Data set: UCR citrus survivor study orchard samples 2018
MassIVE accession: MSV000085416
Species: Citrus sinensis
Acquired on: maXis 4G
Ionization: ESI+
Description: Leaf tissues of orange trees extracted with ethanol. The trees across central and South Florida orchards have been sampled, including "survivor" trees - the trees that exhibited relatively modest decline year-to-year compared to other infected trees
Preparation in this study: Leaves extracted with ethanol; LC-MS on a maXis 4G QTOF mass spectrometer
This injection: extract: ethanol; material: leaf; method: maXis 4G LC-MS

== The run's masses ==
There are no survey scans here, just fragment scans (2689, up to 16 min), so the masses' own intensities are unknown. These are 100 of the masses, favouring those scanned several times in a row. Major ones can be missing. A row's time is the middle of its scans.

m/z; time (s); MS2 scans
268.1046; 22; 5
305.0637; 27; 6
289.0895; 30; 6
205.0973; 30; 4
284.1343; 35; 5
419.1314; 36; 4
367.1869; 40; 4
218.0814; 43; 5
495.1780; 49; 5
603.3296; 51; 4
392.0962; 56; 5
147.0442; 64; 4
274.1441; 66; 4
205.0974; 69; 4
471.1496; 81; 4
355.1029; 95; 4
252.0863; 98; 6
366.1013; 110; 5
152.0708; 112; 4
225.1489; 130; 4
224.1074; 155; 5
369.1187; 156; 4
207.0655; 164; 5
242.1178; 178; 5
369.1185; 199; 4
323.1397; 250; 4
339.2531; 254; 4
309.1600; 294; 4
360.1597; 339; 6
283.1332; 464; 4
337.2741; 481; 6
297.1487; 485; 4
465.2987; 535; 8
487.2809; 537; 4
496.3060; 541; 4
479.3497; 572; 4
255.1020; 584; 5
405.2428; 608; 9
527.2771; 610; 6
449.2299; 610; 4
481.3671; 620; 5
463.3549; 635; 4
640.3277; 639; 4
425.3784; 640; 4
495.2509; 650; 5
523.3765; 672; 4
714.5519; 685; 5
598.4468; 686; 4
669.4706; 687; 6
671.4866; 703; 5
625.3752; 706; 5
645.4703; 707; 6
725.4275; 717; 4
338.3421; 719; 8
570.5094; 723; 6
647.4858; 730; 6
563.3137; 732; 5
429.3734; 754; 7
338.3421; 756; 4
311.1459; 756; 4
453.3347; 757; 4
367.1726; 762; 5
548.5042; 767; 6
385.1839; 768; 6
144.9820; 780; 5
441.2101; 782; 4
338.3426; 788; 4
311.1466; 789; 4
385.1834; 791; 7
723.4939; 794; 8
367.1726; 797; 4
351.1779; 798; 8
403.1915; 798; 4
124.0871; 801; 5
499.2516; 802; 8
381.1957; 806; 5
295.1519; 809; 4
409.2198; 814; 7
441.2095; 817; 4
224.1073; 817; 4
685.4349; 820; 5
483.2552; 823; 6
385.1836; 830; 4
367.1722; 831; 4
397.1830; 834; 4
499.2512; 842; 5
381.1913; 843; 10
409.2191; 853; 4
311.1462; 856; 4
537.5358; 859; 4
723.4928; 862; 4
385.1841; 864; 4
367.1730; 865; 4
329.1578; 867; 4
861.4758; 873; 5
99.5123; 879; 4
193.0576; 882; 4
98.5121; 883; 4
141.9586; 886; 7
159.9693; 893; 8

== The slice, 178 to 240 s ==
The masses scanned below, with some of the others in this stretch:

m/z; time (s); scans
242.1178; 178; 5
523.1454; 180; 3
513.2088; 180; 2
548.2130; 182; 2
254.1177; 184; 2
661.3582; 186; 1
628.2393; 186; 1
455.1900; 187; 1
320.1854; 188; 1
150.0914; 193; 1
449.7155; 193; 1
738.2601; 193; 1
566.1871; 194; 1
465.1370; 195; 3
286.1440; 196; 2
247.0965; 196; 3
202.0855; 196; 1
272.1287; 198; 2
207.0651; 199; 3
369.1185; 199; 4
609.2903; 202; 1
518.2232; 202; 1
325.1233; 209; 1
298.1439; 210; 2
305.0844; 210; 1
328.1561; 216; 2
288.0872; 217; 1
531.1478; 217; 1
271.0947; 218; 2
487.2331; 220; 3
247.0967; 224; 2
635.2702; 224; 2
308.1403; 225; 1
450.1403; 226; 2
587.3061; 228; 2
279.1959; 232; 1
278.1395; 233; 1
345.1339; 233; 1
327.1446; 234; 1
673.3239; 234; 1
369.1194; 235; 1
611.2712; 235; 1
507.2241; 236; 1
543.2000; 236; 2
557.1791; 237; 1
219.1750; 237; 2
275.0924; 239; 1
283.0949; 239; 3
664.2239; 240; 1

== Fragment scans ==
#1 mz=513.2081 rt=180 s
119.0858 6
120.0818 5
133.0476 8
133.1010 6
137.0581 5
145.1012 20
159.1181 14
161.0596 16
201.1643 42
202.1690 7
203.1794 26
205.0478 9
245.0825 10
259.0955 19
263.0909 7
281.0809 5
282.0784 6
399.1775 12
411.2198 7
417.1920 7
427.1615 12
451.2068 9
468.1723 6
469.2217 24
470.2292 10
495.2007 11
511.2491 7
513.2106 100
Fragments with one fitting formula: 145.1012 C11H13+, 133.1010 C10H13+, 119.0858 C9H11+.

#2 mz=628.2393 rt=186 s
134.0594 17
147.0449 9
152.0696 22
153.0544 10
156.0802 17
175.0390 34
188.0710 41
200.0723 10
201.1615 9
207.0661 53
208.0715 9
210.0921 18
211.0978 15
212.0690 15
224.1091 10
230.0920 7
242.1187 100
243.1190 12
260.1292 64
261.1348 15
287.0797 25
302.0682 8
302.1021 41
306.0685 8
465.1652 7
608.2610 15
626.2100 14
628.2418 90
Best ion formula, uncertain: C32H38NO12+. Estimated probability 0.86.
Assigned peaks:
- m/z 628.2418 C32H38NO12+ (precursor)
- m/z 302.1021 C16H16NO5+
- m/z 287.0797 C15H13NO5+•
- m/z 260.1292 C15H18NO3+
- m/z 242.1187 C15H16NO2+
- m/z 212.0690 C10H12O5+•
- m/z 210.0921 C14H12NO+
- m/z 207.0661 C11H11O4+
- m/z 188.0710 C11H10NO2+
- m/z 175.0390 C10H7O3+
- m/z 156.0802 C11H10N+
- m/z 153.0544 C8H9O3+
- m/z 147.0449 C9H7O2+
- m/z 134.0594 C8H8NO+

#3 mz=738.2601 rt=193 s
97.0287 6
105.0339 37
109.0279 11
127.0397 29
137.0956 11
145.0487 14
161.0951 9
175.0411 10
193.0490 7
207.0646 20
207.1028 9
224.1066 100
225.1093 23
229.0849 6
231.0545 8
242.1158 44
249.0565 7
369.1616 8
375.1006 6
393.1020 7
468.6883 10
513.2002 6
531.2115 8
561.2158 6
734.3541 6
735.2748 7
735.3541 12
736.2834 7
Fragments with one fitting formula: 127.0397 C6H7O3+, 97.0287 C5H5O2+.

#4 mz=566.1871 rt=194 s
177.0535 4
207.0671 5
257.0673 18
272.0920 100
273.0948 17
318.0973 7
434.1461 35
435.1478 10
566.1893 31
Best ion formula, uncertain: C26H32NO13+. Estimated probability 0.84.
Assigned peaks:
- m/z 566.1893 C26H32NO13+ (precursor)
- m/z 434.1461 C21H24NO9+
- m/z 318.0973 C16H16NO6+
- m/z 272.0920 C15H14NO4+

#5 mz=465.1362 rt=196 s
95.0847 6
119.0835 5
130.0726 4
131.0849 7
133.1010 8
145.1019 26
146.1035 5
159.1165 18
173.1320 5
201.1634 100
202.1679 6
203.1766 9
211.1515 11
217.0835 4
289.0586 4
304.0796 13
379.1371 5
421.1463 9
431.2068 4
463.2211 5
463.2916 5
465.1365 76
Best ion formula, uncertain: C20H26NaO11+. A better scan would help confirm this. Estimated probability 0.86.
Assigned peaks:
- m/z 465.1365 C20H26NaO11+ (precursor)
- m/z 421.1463 C19H26NaO9+ (CO2 lost)
- m/z 379.1371 C17H24NaO8+ (C3H2O3 lost)
- m/z 304.0796 C12H16O9+•
- m/z 217.0835 C11H14NaO3+
- m/z 201.1634 C15H21+
- m/z 173.1320 C13H17+
- m/z 159.1165 C12H15+
- m/z 145.1019 C11H13+
- m/z 133.1010 C10H13+
- m/z 131.0849 C10H11+
- m/z 95.0847 C7H11+

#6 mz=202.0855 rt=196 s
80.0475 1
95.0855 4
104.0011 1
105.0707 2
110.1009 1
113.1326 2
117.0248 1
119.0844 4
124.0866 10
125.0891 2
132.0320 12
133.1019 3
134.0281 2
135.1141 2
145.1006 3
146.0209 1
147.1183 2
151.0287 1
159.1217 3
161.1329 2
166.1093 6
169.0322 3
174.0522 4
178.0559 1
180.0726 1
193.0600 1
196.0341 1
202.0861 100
[M+H]+ of C7H12ClN5; best candidate, uncertain: Simazine, CCN=c1nc(Cl)[nH]c(=NCC)[nH]1.

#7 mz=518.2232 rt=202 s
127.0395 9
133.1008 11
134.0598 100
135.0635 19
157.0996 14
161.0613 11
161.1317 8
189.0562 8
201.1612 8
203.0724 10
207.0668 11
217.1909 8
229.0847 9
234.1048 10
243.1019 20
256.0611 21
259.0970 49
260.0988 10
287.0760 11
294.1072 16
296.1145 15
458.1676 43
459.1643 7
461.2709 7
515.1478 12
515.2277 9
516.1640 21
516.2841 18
Fragments with one fitting formula: 133.1008 C10H13+, 127.0395 C6H7O3+.

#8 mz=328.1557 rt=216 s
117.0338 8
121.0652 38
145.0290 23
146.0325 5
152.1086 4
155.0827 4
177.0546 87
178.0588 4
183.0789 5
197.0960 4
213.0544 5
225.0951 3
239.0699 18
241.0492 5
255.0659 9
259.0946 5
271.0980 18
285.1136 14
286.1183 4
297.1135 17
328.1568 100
Neutral losses: CH5N to 297.1135. Fragments with one fitting formula: 121.0652 C8H9O+. Ranked ion formulas (unconfirmed): C19H22NO4+ 0.35.

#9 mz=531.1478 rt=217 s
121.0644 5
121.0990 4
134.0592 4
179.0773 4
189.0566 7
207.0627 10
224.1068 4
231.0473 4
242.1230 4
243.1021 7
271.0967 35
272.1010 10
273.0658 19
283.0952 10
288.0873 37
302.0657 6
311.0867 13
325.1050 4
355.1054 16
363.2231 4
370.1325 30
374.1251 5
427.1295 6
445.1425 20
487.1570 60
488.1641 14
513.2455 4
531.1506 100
Neutral losses: CO2 to 487.1570.

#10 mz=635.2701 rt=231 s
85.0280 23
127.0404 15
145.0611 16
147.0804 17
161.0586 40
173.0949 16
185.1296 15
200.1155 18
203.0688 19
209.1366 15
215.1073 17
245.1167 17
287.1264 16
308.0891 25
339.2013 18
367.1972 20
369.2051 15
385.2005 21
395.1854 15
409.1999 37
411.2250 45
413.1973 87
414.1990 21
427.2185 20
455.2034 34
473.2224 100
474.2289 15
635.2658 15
Best ion formula, uncertain: C32H43O13+. Estimated probability 0.84.
Assigned peaks:
- m/z 635.2658 C32H43O13+ (precursor)
- m/z 427.2185 C18H35O11+
- m/z 413.1973 C24H29O6+
- m/z 409.1999 C25H29O5+
- m/z 395.1854 C24H27O5+
- m/z 385.2005 C23H29O5+
- m/z 369.2051 C23H29O4+
- m/z 367.1972 C16H31O9+
- m/z 339.2013 C15H31O8+
- m/z 308.0891 C15H16O7+•
- m/z 245.1167 C15H17O3+
- m/z 215.1073 C14H15O2+
- m/z 147.0804 C10H11O+
- m/z 85.0280 C4H5O2+

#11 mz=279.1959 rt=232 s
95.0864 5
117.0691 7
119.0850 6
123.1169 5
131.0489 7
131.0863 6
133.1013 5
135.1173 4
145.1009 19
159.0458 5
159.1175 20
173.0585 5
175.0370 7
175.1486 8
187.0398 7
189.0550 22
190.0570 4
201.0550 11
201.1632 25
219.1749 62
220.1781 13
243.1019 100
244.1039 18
Best ion formula, uncertain: C17H27O3+. Some main peaks are unassigned, so the spectrum may be mixed.

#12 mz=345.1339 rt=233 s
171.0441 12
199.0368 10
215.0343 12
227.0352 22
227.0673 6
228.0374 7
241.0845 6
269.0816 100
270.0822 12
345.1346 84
C19H21O6+; most likely C19H20O6 as [M+H]+. No structure assigned. A better scan would help confirm this. Estimated probability 0.75.
Assigned peaks:
- m/z 345.1346 C19H21O6+ (precursor)
- m/z 269.0816 C16H13O4+ (C3H8O2 lost)
- m/z 215.0343 C12H7O4+
- m/z 171.0441 C11H7O2+

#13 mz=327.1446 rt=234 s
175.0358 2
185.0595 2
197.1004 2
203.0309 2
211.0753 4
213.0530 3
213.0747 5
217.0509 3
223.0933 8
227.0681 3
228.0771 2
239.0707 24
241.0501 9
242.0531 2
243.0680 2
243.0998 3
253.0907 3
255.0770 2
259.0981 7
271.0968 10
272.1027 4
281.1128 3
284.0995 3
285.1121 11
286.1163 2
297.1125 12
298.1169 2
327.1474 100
Likely metal adduct ion. Estimated probability 0.55.

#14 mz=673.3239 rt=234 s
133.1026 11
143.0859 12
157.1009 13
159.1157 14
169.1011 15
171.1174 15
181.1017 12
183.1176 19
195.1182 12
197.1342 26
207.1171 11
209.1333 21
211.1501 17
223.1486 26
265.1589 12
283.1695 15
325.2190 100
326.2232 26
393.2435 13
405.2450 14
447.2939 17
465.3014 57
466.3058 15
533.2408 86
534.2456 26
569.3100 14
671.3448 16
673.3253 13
Fragments with one fitting formula: 171.1174 C13H15+, 169.1011 C13H13+, 157.1009 C12H13+, 143.0859 C11H11+. Ranked ion formulas (unconfirmed): C31H54NaO12S+ 0.39.

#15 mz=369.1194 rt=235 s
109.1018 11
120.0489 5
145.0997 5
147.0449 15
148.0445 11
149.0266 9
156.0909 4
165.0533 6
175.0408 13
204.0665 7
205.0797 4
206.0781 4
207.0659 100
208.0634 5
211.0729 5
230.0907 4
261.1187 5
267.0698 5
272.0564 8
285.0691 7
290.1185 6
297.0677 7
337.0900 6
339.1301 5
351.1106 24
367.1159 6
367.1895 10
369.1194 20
Best ion formula, uncertain: C17H21O9+. Estimated probability 0.61.
Assigned peaks:
- m/z 369.1194 C17H21O9+ (precursor)
- m/z 207.0659 C11H11O4+
- m/z 147.0449 C9H7O2+
- m/z 109.1018 C8H13+

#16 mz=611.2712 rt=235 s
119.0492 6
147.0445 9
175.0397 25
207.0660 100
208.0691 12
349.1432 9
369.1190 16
Best ion formula, uncertain: C30H43O13+. Estimated probability 0.61.
Chance of each structure for C30H42O13 [M+H]+:
- COc1cc(C=CC(=O)OCC2OC(OC3CC(C)(C)C4(C=CC(C)O)OC4(C)C3O)C(O)C(O)C2O)cc(OC)c1O (in silico): 0.07
- COc1cc(C=CC(=O)OCC2OC(OC3CC(C)C(O)(C=CC(=O)CO)C(C)(C)C3)C(O)C(O)C2O)cc(OC)c1O (in silico): 0.03
- not listed: 0.90
Assigned peaks:
- m/z 369.1190 C17H21O9+
- m/z 207.0660 C11H11O4+
- m/z 175.0397 C10H7O3+
- m/z 147.0445 C9H7O2+
- m/z 119.0492 C8H7O+

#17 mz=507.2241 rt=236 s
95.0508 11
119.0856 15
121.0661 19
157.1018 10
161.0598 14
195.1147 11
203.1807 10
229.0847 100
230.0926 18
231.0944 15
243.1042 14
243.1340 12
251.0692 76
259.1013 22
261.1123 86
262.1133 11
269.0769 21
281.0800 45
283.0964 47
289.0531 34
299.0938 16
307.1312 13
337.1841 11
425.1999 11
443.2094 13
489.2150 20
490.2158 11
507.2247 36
Best ion formula, uncertain: C26H35O10+. A better scan would help confirm this.

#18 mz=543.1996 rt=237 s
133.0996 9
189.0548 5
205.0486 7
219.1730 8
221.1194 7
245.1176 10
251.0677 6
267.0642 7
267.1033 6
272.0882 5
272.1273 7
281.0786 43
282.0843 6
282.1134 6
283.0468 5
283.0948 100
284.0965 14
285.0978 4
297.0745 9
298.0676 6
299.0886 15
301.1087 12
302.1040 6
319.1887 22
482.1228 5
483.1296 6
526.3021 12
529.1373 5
Best ion formula, uncertain: C30H32NaO8+. Estimated probability 0.82.
Assigned peaks:
- m/z 301.1087 C17H17O5+
- m/z 299.0886 C15H16NaO5+
- m/z 297.0745 C15H14NaO5+
- m/z 283.0948 C15H16NaO4+
- m/z 281.0786 C15H14NaO4+
- m/z 251.0677 C14H12NaO3+
- m/z 245.1176 C15H17O3+
- m/z 189.0548 C11H9O3+

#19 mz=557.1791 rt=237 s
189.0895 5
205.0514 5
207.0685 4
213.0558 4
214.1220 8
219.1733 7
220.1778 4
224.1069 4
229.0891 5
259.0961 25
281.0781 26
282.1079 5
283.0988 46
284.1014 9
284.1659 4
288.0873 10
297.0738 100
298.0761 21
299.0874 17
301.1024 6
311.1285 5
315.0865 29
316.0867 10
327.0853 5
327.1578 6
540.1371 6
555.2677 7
Best ion formula, uncertain: C30H30NaO9+. Estimated probability 0.58.
Assigned peaks:
- m/z 327.1578 C18H24NaO4+
- m/z 315.0865 C17H15O6+
- m/z 311.1285 C19H19O4+
- m/z 301.1024 C24H13+
- m/z 297.0738 C15H14NaO5+
- m/z 281.0781 C15H14NaO4+
- m/z 259.0961 C15H15O4+
- m/z 213.0558 C13H9O3+
- m/z 189.0895 C10H14NaO2+

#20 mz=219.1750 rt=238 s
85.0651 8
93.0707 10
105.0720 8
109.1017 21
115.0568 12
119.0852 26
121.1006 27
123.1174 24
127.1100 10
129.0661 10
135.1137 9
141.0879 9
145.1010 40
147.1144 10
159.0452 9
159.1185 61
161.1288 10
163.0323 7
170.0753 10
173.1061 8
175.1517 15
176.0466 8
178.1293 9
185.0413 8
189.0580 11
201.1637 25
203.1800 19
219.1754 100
Composition C15H23O+; not identified further.

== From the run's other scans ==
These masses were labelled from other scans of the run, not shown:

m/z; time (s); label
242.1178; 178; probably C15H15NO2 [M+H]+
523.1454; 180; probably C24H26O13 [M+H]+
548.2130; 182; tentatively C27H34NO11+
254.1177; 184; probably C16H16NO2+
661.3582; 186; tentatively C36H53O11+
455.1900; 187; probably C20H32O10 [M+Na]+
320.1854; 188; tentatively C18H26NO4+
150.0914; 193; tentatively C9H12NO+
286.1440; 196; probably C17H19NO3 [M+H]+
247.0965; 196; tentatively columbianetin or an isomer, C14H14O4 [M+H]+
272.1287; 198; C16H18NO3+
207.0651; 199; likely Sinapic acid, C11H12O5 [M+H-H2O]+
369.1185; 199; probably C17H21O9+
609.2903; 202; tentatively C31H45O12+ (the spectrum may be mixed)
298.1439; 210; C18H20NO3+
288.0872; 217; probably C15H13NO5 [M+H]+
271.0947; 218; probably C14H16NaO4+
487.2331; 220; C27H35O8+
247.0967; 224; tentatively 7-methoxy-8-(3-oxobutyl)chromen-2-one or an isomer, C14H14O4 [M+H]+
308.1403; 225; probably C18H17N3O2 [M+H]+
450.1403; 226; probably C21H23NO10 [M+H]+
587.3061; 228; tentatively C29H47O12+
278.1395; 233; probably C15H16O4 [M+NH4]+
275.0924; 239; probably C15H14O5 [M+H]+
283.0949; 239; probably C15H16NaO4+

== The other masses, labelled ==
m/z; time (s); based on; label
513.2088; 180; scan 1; unknown
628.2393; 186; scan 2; tentatively C32H38NO12+
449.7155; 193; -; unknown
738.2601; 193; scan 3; unknown
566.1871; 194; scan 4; tentatively C26H32NO13+
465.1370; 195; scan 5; tentatively C20H26NaO11+
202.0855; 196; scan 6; tentatively Simazine, C7H12ClN5 [M+H]+
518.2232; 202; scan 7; unknown
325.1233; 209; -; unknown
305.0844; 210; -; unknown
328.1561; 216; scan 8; unknown
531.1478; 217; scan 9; unknown
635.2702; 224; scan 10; tentatively C32H43O13+
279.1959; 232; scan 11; tentatively C17H27O3+ (the spectrum may be mixed)
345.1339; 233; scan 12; probably C19H20O6 [M+H]+
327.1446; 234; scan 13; probably a metal adduct ion
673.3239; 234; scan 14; unknown
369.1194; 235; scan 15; tentatively C17H21O9+
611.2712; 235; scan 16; tentatively C30H43O13+
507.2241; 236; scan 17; tentatively C26H35O10+
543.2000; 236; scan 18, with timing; probably [2M+Na]+ of the molecule that gives 278.1395 (C15H16O4)
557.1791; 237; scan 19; tentatively C30H30NaO9+
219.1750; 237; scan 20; probably C15H23O+
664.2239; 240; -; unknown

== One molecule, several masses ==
- At 233 s, 2 masses probably come from one molecule, C15H16O4: 278.1395 [M+NH4]+ and 543.2000 [2M+Na]+.